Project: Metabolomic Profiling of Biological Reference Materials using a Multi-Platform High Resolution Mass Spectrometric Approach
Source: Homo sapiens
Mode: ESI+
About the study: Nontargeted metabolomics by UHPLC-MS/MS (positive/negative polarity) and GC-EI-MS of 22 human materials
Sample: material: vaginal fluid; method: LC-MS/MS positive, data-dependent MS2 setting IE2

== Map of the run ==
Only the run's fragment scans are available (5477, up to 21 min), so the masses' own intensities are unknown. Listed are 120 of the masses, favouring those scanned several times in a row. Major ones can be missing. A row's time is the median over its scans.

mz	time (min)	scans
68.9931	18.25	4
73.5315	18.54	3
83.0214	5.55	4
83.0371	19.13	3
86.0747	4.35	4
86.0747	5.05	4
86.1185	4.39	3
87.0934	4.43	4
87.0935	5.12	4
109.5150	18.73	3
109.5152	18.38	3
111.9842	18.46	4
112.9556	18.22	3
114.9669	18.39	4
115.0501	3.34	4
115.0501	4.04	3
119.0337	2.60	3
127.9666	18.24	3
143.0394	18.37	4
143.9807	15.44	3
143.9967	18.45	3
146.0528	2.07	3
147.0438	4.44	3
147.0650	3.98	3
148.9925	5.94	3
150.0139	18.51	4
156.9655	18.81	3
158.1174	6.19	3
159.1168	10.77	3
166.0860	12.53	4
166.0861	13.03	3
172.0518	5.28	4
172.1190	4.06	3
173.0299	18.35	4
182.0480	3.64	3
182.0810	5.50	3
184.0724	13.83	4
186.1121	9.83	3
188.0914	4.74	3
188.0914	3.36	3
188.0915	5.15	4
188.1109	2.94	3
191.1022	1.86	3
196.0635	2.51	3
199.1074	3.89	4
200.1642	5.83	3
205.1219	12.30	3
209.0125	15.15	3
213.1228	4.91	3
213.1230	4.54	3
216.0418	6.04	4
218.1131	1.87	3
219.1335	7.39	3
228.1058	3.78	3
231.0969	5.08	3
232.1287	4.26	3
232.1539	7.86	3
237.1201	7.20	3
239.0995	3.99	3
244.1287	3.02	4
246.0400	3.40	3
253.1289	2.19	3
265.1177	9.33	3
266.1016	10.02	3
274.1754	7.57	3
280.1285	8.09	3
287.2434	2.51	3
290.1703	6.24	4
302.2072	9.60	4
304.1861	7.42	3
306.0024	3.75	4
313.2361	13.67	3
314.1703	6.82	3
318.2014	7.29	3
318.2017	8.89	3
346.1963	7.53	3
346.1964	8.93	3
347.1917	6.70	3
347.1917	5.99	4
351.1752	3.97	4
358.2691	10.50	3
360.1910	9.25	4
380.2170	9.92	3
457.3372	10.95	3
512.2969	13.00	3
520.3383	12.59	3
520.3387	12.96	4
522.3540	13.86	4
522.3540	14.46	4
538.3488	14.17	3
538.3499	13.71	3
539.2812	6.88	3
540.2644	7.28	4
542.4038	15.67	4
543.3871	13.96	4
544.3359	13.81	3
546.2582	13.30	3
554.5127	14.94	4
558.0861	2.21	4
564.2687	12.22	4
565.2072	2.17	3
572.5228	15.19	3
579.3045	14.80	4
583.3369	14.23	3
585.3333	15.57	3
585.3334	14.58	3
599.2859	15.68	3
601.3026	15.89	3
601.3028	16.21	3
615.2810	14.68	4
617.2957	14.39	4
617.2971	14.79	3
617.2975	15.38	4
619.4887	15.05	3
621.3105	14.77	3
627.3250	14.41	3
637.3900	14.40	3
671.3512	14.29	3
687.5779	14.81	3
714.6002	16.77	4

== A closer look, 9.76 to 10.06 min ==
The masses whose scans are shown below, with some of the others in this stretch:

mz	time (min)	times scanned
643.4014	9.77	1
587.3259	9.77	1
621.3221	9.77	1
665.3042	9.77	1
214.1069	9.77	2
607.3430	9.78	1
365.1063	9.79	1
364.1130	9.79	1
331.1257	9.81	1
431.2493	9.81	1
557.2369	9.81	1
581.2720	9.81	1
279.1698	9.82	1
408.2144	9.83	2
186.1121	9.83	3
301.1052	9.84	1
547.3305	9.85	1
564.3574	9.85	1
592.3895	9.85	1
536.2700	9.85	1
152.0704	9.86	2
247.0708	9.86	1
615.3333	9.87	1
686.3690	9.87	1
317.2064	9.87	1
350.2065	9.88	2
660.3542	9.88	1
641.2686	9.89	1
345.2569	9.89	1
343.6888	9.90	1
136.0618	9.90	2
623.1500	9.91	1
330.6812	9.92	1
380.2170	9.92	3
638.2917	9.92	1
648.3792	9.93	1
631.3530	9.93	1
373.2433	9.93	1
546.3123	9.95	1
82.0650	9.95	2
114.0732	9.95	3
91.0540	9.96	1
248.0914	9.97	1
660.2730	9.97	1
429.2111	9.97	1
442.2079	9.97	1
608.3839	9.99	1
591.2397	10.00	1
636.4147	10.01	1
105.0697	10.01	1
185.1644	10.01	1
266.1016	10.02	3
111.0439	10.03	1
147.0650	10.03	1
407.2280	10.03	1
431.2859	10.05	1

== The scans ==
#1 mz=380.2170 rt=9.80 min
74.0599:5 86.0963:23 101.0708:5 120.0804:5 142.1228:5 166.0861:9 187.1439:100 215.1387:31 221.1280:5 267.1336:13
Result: C19H30N3O5+; most likely C19H29N3O5 as [M+H]+. No structure assigned. Estimated probability 0.98. Class: Polypeptides.
Candidates for C19H29N3O5 [M+H]+, with the chance of each: Thr-Ile-Phe, CCC(C)C(NC(=O)C(N)C(C)O)C(=O)NC(Cc1ccccc1)C(=O)O (44%); Thr-Leu-Phe, CC(C)CC(NC(=O)C(N)C(C)O)C(=O)NC(Cc1ccccc1)C(=O)O (7%); other (49%)
Peak assignments: 267.1336: C13H19N2O4+ loss of C6H11NO; 221.1280: C12H17N2O2+ loss of C7H13NO3; 215.1387: C10H19N2O3+ loss of C9H11NO2; 187.1439: C9H19N2O2+ loss of C10H11NO3; 166.0861: C9H12NO2+; 142.1228: C8H16NO+; 120.0804: C8H10N+; 101.0708: C4H9N2O+; 86.0963: C5H12N+; 74.0599: C3H8NO+

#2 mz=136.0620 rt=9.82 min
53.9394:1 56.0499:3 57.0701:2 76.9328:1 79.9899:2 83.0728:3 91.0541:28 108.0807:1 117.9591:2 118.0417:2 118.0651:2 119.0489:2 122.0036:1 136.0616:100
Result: Ion formula C5H6N5+; adduct and structure open.

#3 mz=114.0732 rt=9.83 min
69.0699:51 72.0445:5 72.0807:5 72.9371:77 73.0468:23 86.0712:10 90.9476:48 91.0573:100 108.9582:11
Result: Formula: undetermined. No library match.

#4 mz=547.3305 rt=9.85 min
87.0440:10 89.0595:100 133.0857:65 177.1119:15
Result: [M+H]+ of C24H50O13, probably dodecaethylene glycol, OCCOCCOCCOCCOCCOCCOCCOCCOCCOCCOCCOCCO. Estimated probability 0.84. Class: Organooxygen compounds.
Candidates for C24H50O13 [M+H]+, with the chance of each: dodecaethylene glycol, OCCOCCOCCOCCOCCOCCOCCOCCOCCOCCOCCOCCO (84%); other (16%)
Peak assignments: 177.1119: C8H17O4+; 133.0857: C6H13O3+; 89.0595: C4H9O2+; 87.0440: C4H7O2+

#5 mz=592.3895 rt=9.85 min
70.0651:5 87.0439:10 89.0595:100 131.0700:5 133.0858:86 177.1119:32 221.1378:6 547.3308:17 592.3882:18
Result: C26H58NO13+; most likely C26H54O13 as [M+NH4]+. No structure assigned. Estimated probability 0.77. Class: Organooxygen compounds.
Candidates for C26H54O13 [M+NH4]+, with the chance of each: CCOCCOCCOCCOCCOCCOCCOCCOCCOCCOCCOCCOCCO (43%); OCCOCCOCCOCCOCCOCCCCOCCOCCOCCOCCOCCOCCO (5%); other (52%)
Peak assignments: 592.3882: precursor; 547.3308: C24H51O13+ loss of C2H7N; 221.1378: C10H21O5+; 177.1119: C8H17O4+; 133.0858: C6H13O3+; 131.0700: C6H11O3+; 89.0595: C4H9O2+; 87.0439: C4H7O2+

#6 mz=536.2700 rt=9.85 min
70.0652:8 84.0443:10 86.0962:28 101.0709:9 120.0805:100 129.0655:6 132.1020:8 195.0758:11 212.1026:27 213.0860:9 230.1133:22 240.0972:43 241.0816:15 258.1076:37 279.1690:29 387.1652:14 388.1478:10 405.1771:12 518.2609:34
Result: Best ion formula, uncertain: C25H38N5O8+. This ion alone may not settle the call. Estimated probability 0.68.
Peak assignments: 518.2609: C25H36N5O7+ loss of H2O; 405.1771: C19H25N4O6+ loss of C6H13NO2; 387.1652: C19H23N4O5+ loss of C6H15NO3; 279.1690: C15H23N2O3+; 258.1076: C10H16N3O5+; 241.0816: C10H13N2O5+; 240.0972: C10H14N3O4+; 230.1133: C9H16N3O4+; 213.0860: C9H13N2O4+; 212.1026: C9H14N3O3+; 195.0758: C9H11N2O3+; 132.1020: C6H14NO2+; 129.0655: C5H9N2O2+; 120.0805: C8H10N+; 101.0709: C4H9N2O+; 86.0962: C5H12N+; 84.0443: C4H6NO+; 70.0652: C4H8N+

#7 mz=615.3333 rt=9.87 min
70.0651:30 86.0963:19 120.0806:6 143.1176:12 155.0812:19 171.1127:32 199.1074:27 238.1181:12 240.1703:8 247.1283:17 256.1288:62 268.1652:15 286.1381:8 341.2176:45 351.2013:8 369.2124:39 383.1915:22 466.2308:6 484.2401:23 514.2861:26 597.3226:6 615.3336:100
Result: C27H47N6O10+; most likely C27H46N6O10 as [M+H]+. No structure assigned. Estimated probability 0.99. Class: Polypeptides.
Peak assignments: 615.3336: precursor; 597.3226: C27H45N6O9+ loss of H2O; 514.2861: C23H40N5O8+ loss of C4H7NO2; 484.2401: C21H34N5O8+ loss of C6H13NO2; 286.1381: C10H18N6O4+•; 268.1652: C13H22N3O3+; 256.1288: C11H18N3O4+; 247.1283: C10H19N2O5+; 240.1703: C12H22N3O2+; 238.1181: C11H16N3O3+; 199.1074: C9H15N2O3+; 171.1127: C8H15N2O2+; 155.0812: C7H11N2O2+; 143.1176: C7H15N2O+; 120.0806: C8H10N+; 86.0963: C5H12N+; 70.0651: C4H8N+

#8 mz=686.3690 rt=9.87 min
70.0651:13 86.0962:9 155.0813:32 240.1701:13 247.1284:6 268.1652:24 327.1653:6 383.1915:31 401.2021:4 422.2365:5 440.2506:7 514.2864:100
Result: Small ions: 155.0813 C7H11N2O2+, 86.0962 C5H12N+, 70.0651 C4H8N+. Formula: undetermined. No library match.

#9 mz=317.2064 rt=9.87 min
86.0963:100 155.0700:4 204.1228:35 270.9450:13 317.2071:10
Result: C15H29N2O5+; most likely C15H28N2O5 as [M+H]+. No structure assigned. Estimated probability 0.97. Class: Carboxylic acids and derivatives.
Peak assignments: 317.2071: precursor; 204.1228: C9H18NO4+ loss of C6H11NO; 155.0700: C8H11O3+ loss of C7H18N2O2; 86.0963: C5H12N+

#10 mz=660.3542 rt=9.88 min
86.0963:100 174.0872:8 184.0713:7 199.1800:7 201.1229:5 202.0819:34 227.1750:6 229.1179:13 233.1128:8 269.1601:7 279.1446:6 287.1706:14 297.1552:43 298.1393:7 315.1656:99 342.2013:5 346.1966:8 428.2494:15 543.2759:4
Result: C28H50N7O11+; most likely C28H49N7O11 as [M+H]+. No structure assigned. Estimated probability 1.00. Class: Carboxylic acids and derivatives.
Peak assignments: 543.2759: C23H39N6O9+ loss of C5H11NO2; 346.1966: C15H28N3O6+; 342.2013: C16H28N3O5+; 298.1393: C13H20N3O5+; 297.1552: C13H21N4O4+; 287.1706: C12H23N4O4+; 279.1446: C13H19N4O3+; 233.1128: C9H17N2O5+; 229.1179: C10H17N2O4+; 227.1750: C12H23N2O2+; 202.0819: C7H12N3O4+; 201.1229: C9H17N2O3+; 199.1800: C11H23N2O+; 184.0713: C7H10N3O3+; 174.0872: C6H12N3O3+; 86.0963: C5H12N+

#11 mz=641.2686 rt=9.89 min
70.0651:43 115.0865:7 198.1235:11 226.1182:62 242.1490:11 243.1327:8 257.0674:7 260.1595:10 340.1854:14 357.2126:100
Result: Small ions: 115.0865 C5H11N2O+, 70.0651 C4H8N+. Commonly read as 70.0651 (proline immonium), though other structures fit. Formula: undetermined. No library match.

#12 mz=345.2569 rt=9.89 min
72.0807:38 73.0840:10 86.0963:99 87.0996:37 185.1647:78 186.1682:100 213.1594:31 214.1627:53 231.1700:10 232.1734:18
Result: Best ion formula, uncertain: C17H34N3O4+. The selected precursor is its M+1 isotope peak. Estimated probability 0.67.

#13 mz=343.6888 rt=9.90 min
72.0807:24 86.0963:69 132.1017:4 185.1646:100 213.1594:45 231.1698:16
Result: Small ions: 86.0963 C5H12N+, 72.0807 C4H10N+. Commonly read as 86.0963 (leucine or isoleucine immonium), though other structures fit. Formula: undetermined. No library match.

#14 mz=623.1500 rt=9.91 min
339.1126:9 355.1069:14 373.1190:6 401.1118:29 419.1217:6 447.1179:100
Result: Best ion formula, uncertain: C30H27N2O13+. Estimated probability 0.79.
Peak assignments: 447.1179: C24H19N2O7+ loss of C6H8O6; 419.1217: C23H19N2O6+; 401.1118: C23H17N2O5+; 373.1190: C22H17N2O4+; 355.1069: C22H15N2O3+; 339.1126: C22H15N2O2+

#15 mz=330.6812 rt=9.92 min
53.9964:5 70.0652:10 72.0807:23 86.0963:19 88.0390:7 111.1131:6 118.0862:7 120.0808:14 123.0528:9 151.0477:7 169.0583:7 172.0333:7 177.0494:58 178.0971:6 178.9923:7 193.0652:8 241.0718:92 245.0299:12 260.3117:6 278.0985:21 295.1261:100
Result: Small ions: 120.0808 C8H10N+, 118.0862 C5H12NO2+, 88.0390 C3H6NO2+, 86.0963 C5H12N+, 72.0807 C4H10N+, 70.0652 C4H8N+. Commonly read as 86.0963 (leucine or isoleucine immonium), though other structures fit. Formula: undetermined. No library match.

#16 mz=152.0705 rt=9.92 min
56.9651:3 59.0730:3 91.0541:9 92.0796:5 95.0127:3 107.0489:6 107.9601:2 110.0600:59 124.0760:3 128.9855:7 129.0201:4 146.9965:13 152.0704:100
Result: [M+H]+ of C8H9NO2, probably Acetaminophen, CC(=O)Nc1ccc(O)cc1. Estimated probability 0.74.
Candidates for C8H9NO2 [M+H]+, with the chance of each: Acetaminophen, CC(=O)Nc1ccc(O)cc1 (74%); other (26%)
Peak assignments: 152.0704: precursor; 124.0760: C7H10NO+ loss of CO; 110.0600: C6H8NO+ loss of C2H2O; 107.0489: C7H7O+ loss of CH3NO; 95.0127: C5H3O2+ loss of C3H7N; 91.0541: C7H7+ loss of CH3NO2

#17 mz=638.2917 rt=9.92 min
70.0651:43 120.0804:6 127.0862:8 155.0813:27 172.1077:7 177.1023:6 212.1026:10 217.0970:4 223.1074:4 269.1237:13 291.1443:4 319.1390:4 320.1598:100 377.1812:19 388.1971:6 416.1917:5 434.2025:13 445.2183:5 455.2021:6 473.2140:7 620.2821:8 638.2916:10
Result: C31H40N7O8+; most likely C31H39N7O8 as [M+H]+. No structure assigned. Estimated probability 0.99. Class: Polypeptides.
Peak assignments: 638.2916: precursor; 620.2821: C31H38N7O7+ loss of H2O; 473.2140: C22H29N6O6+ loss of C9H11NO2; 455.2021: C22H27N6O5+ loss of C9H13NO3; 445.2183: C21H29N6O5+ loss of C10H11NO3; 434.2025: C20H28N5O6+; 416.1917: C20H26N5O5+; 377.1812: C18H25N4O5+; 320.1598: C16H22N3O4+; 223.1074: C11H15N2O3+; 217.0970: C12H13N2O2+; 212.1026: C9H14N3O3+; 177.1023: C10H13N2O+; 172.1077: C7H14N3O2+; 155.0813: C7H11N2O2+; 127.0862: C6H11N2O+; 120.0804: C8H10N+; 70.0651: C4H8N+

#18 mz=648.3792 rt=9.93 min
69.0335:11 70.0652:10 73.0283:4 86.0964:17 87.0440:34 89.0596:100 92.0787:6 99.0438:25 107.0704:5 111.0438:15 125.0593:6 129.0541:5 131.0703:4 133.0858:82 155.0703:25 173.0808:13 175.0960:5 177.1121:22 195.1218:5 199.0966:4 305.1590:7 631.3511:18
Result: C28H58NO15+; most likely C28H54O15 as [M+NH4]+. No structure assigned. Estimated probability 0.94.
Candidates for C28H54O15 [M+NH4]+, with the chance of each: OCCOCCOCCOCCOCCOCCOC1COC2C(OCCOCCOCCOCCOCCO)COC12 (in silico) (14%); other (86%)
Peak assignments: 631.3511: C28H55O15+ loss of NH3; 305.1590: C14H25O7+; 199.0966: C10H15O4+; 195.1218: C8H19O5+; 177.1121: C8H17O4+; 175.0960: C8H15O4+; 173.0808: C8H13O4+; 155.0703: C8H11O3+; 133.0858: C6H13O3+; 131.0703: C6H11O3+; 129.0541: C6H9O3+; 125.0593: C7H9O2+; 111.0438: C6H7O2+; 107.0704: C4H11O3+; 99.0438: C5H7O2+; 89.0596: C4H9O2+; 87.0440: C4H7O2+; 73.0283: C3H5O2+; 69.0335: C4H5O+

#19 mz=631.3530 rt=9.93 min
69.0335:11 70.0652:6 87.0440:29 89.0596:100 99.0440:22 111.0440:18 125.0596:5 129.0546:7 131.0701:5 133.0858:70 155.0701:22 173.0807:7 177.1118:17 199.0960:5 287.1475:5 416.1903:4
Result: Appears at about the same time as scan 18, and together they fit one molecule, C28H54O15, as [M+NH4]+ there and [M+H]+ here. That would make the ion C28H55O15+.
Candidates for C28H54O15 [M+H]+, with the chance of each: OCCOCCOCCOCCOCCOCCOC1COC2C(OCCOCCOCCOCCOCCO)COC12 (in silico) (17%); other (83%)
Peak assignments: 199.0960: C10H15O4+; 177.1118: C8H17O4+; 173.0807: C8H13O4+; 155.0701: C8H11O3+; 133.0858: C6H13O3+; 131.0701: C6H11O3+; 129.0546: C6H9O3+; 125.0596: C7H9O2+; 111.0440: C6H7O2+; 99.0440: C5H7O2+; 89.0596: C4H9O2+; 87.0440: C4H7O2+; 69.0335: C4H5O+

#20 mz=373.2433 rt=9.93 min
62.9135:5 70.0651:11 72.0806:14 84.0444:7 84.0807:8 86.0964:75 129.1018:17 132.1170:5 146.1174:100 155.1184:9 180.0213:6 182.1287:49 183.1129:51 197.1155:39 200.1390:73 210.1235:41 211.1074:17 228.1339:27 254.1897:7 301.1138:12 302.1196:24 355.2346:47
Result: C17H33N4O5+; most likely C17H32N4O5 as [M+H]+. No structure assigned. Estimated probability 0.94. Class: Polypeptides.
Peak assignments: 355.2346: C17H31N4O4+ loss of H2O; 228.1339: C10H18N3O3+ loss of C7H15NO2; 211.1074: C10H15N2O3+ loss of C7H18N2O2; 210.1235: C10H16N3O2+ loss of C7H17NO3; 200.1390: C9H18N3O2+ loss of C8H15NO3; 197.1155: C9H15N3O2+•; 183.1129: C9H15N2O2+ loss of C8H18N2O3; 182.1287: C9H16N3O+ loss of C8H17NO4; 155.1184: C8H15N2O+; 146.1174: C7H16NO2+; 129.1018: C6H13N2O+; 86.0964: C5H12N+; 84.0807: C5H10N+; 84.0444: C4H6NO+; 72.0806: C4H10N+; 70.0651: C4H8N+

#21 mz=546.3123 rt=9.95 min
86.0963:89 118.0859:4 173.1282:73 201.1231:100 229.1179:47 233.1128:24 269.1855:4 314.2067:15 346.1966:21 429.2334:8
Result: C24H44N5O9+; most likely C24H43N5O9 as [M+H]+. No structure assigned. Estimated probability 1.00. Class: Carboxylic acids and derivatives.
Peak assignments: 429.2334: C19H33N4O7+ loss of C5H11NO2; 346.1966: C15H28N3O6+; 314.2067: C15H28N3O4+; 269.1855: C14H25N2O3+; 233.1128: C9H17N2O5+; 229.1179: C10H17N2O4+; 201.1231: C9H17N2O3+; 173.1282: C8H17N2O2+; 118.0859: C5H12NO2+; 86.0963: C5H12N+

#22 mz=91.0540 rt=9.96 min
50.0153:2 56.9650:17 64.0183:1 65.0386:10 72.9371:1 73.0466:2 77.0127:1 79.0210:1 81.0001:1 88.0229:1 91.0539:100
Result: Best ion formula, uncertain: C7H7+. May be an in-source fragment.

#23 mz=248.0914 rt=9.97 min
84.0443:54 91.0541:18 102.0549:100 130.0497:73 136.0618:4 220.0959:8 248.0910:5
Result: Tentatively N-Phenylacetylglutamic acid, O=C(O)CCC(NC(=O)Cc1ccccc1)C(=O)O (C13H15NO5, [M+H-H2O]+). Estimated probability 0.52. Class: Carboxylic acids and derivatives.
Candidates for C13H15NO5 [M+H-H2O]+, with the chance of each: N-Phenylacetylglutamic acid, O=C(O)CCC(NC(=O)Cc1ccccc1)C(=O)O (52%); 2-(2-Phenylacetoxy)propionylglycine, CCC(=O)NC(OC(=O)Cc1ccccc1)C(=O)O (3%); other (45%)
Peak assignments: 248.0910: precursor; 220.0959: C12H14NO3+ loss of CO; 130.0497: C5H8NO3+ loss of C8H6O; 102.0549: C4H8NO2+ loss of C9H6O2; 91.0541: C7H7+ loss of C6H7NO4; 84.0443: C4H6NO+ loss of C9H8O3

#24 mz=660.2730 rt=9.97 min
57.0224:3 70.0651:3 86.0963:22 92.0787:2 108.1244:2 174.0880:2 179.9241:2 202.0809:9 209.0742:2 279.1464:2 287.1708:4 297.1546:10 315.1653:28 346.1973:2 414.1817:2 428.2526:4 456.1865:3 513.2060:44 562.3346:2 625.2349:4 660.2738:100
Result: Comes out with scan 17, and together they fit one molecule, C31H39N7O8, as [M+H]+ there and [M+Na]+ here. That would make the ion C31H39N7NaO8+.
Peak assignments: 660.2738: precursor; 513.2060: C22H30N6NaO7+ loss of C9H9NO; 315.1653: C13H23N4O5+; 287.1708: C12H23N4O4+; 279.1464: C16H20N2NaO+; 86.0963: C5H12N+; 70.0651: C4H8N+

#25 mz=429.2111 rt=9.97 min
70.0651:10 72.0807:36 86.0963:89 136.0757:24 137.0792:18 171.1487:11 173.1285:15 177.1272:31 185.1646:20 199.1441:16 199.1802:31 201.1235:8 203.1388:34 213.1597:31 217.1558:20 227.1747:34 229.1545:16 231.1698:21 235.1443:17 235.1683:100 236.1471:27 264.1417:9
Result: Small ions: 173.1285 C8H17N2O2+, 171.1487 C9H19N2O+, 136.0757 C8H10NO+, 86.0963 C5H12N+, 72.0807 C4H10N+, 70.0651 C4H8N+. Commonly read as 136.0757 (tyrosine immonium), 86.0963 (leucine or isoleucine immonium), though other structures fit. Formula: undetermined. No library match.

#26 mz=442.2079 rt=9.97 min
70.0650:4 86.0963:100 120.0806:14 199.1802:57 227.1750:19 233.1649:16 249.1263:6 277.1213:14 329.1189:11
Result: Small ions: 120.0806 C8H10N+, 86.0963 C5H12N+. Commonly read as 86.0963 (leucine or isoleucine immonium), though other structures fit. Formula: undetermined. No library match.

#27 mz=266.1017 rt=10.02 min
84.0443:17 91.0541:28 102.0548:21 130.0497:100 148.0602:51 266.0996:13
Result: Appears at about the same time as scan 23, and the two masses fit one molecule, C13H15NO5, as [M+H-H2O]+ there and [M+H]+ here. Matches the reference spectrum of N-Phenylacetylglutamic acid. Formula C13H15NO5, ion [M+H]+, structure O=C(O)CCC(NC(=O)Cc1ccccc1)C(=O)O. Isomers are not excluded. Belongs to Organic acids and derivatives / Carboxylic acids and derivatives.
Peak assignments: 266.0996: precursor; 148.0602: C5H10NO4+ loss of C8H6O; 130.0497: C5H8NO3+ loss of C8H8O2; 102.0548: C4H8NO2+ loss of C9H8O3; 91.0541: C7H7+ benzyl/tropylium; 84.0443: C4H6NO+ loss of C9H10O4

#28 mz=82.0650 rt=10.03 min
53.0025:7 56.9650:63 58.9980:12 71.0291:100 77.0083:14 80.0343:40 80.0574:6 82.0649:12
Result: Ion formula C5H8N+; adduct and structure open. This ion alone may not settle the call. Much of the strong signal is not assigned to this ion.

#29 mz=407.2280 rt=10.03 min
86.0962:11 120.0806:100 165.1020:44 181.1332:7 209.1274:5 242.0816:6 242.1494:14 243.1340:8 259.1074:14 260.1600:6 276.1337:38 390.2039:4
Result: Tentatively Phe-Gln-Leu, CC(C)CC(NC(=O)C(CCC(N)=O)NC(=O)C(N)Cc1ccccc1)C(=O)O or a related isomer (C20H30N4O5, [M+H]+). Estimated probability 0.52. Class: Polypeptides.
Candidates for C20H30N4O5 [M+H]+, with the chance of each: Phe-Gln-Leu, CC(C)CC(NC(=O)C(CCC(N)=O)NC(=O)C(N)Cc1ccccc1)C(=O)O (15%); Phe-Gln-Ile, CCC(C)C(NC(=O)C(CCC(N)=O)NC(=O)C(N)Cc1ccccc1)C(=O)O (8%); other (77%)
Peak assignments: 276.1337: C14H18N3O3+ loss of C6H13NO2; 260.1600: C11H22N3O4+ loss of C9H9NO; 259.1074: C14H15N2O3+ loss of C6H16N2O2; 243.1340: C11H19N2O4+ loss of C9H12N2O; 242.1494: C11H20N3O3+ loss of C9H11NO2; 209.1274: C11H17N2O2+ loss of C9H14N2O3; 181.1332: C10H17N2O+; 165.1020: C9H13N2O+; 120.0806: C8H10N+; 86.0962: C5H12N+

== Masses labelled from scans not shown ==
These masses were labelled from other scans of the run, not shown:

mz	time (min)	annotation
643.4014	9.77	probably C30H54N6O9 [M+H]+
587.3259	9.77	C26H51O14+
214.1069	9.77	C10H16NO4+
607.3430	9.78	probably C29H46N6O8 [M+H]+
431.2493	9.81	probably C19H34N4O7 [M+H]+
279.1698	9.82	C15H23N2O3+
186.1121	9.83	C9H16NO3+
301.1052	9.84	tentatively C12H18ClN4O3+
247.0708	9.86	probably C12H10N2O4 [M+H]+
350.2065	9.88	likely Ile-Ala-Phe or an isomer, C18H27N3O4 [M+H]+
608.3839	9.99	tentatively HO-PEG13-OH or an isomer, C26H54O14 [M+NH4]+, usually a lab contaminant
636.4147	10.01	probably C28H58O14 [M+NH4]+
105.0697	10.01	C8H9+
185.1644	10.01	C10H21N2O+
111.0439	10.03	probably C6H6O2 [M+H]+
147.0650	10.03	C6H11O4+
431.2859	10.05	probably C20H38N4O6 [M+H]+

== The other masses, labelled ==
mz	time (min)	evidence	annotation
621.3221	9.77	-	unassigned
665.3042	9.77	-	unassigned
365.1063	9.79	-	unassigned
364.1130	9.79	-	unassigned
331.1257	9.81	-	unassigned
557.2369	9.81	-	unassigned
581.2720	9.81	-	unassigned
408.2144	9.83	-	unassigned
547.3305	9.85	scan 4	likely dodecaethylene glycol, C24H50O13 [M+H]+, usually a lab contaminant
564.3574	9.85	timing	probably [M+NH4]+ of the molecule that gives 547.3305 (likely dodecaethylene glycol), usually a lab contaminant
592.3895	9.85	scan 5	probably C26H54O13 [M+NH4]+
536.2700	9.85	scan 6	tentatively C25H38N5O8+
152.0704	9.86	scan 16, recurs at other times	likely Acetaminophen, C8H9NO2 [M+H]+ (perhaps background, or a peak's tail)
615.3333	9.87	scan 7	probably C27H46N6O10 [M+H]+
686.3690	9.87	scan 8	unassigned
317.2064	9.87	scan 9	probably C15H28N2O5 [M+H]+
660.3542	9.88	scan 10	probably C28H49N7O11 [M+H]+
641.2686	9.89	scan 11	unassigned
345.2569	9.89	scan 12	perhaps an isotope peak of C17H34N3O4+
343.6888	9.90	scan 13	unassigned
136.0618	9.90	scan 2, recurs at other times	probably C5H6N5+ (perhaps background, or a peak's tail)
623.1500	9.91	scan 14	tentatively C30H27N2O13+
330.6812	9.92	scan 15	unassigned
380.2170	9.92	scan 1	probably C19H29N3O5 [M+H]+
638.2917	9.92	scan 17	probably C31H39N7O8 [M+H]+
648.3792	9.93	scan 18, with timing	probably [M+NH4]+ of the molecule that gives 631.3530 (C28H54O15)
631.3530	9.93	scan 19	probably C28H54O15 [M+H]+
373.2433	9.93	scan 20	probably C17H32N4O5 [M+H]+
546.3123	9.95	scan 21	probably C24H43N5O9 [M+H]+
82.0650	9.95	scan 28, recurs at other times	probably C5H8N+ (the spectrum may be mixed) (perhaps background, or a peak's tail)
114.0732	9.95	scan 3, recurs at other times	unassigned (perhaps background, or a peak's tail)
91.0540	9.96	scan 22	tentatively C7H7+
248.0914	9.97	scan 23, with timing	probably [M+H-H2O]+ of the molecule that gives 266.1016 (putatively N-Phenylacetylglutamic acid)
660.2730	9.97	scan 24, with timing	probably [M+Na]+ of the molecule that gives 638.2917 (C31H39N7O8)
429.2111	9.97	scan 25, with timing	probably [M+Na]+ of the molecule that gives 407.2280 (tentatively Phe-Gln-Leu or an isomer)
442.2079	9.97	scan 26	unassigned
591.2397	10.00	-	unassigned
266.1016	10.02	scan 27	putatively N-Phenylacetylglutamic acid, C13H15NO5 [M+H]+
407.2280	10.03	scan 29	tentatively Phe-Gln-Leu or an isomer, C20H30N4O5 [M+H]+

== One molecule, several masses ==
- At 9.85 min, 2 masses probably come from one molecule, likely dodecaethylene glycol (C24H50O13), usually a lab contaminant: 547.3305 [M+H]+ and 564.3574 [M+NH4]+.
- At 9.92 min, 2 masses probably come from one molecule, C31H39N7O8: 638.2917 [M+H]+ and 660.2730 [M+Na]+.
- At 9.93 min, 2 masses probably come from one molecule, C28H54O15: 631.3530 [M+H]+ and 648.3792 [M+NH4]+.
- At 10.02 min, 2 masses probably come from one molecule, putatively N-Phenylacetylglutamic acid (C13H15NO5): 266.1016 [M+H]+ and 248.0914 [M+H-H2O]+.
- At 10.03 min, 2 masses probably come from one molecule, tentatively Phe-Gln-Leu or an isomer (C20H30N4O5): 407.2280 [M+H]+ and 429.2111 [M+Na]+.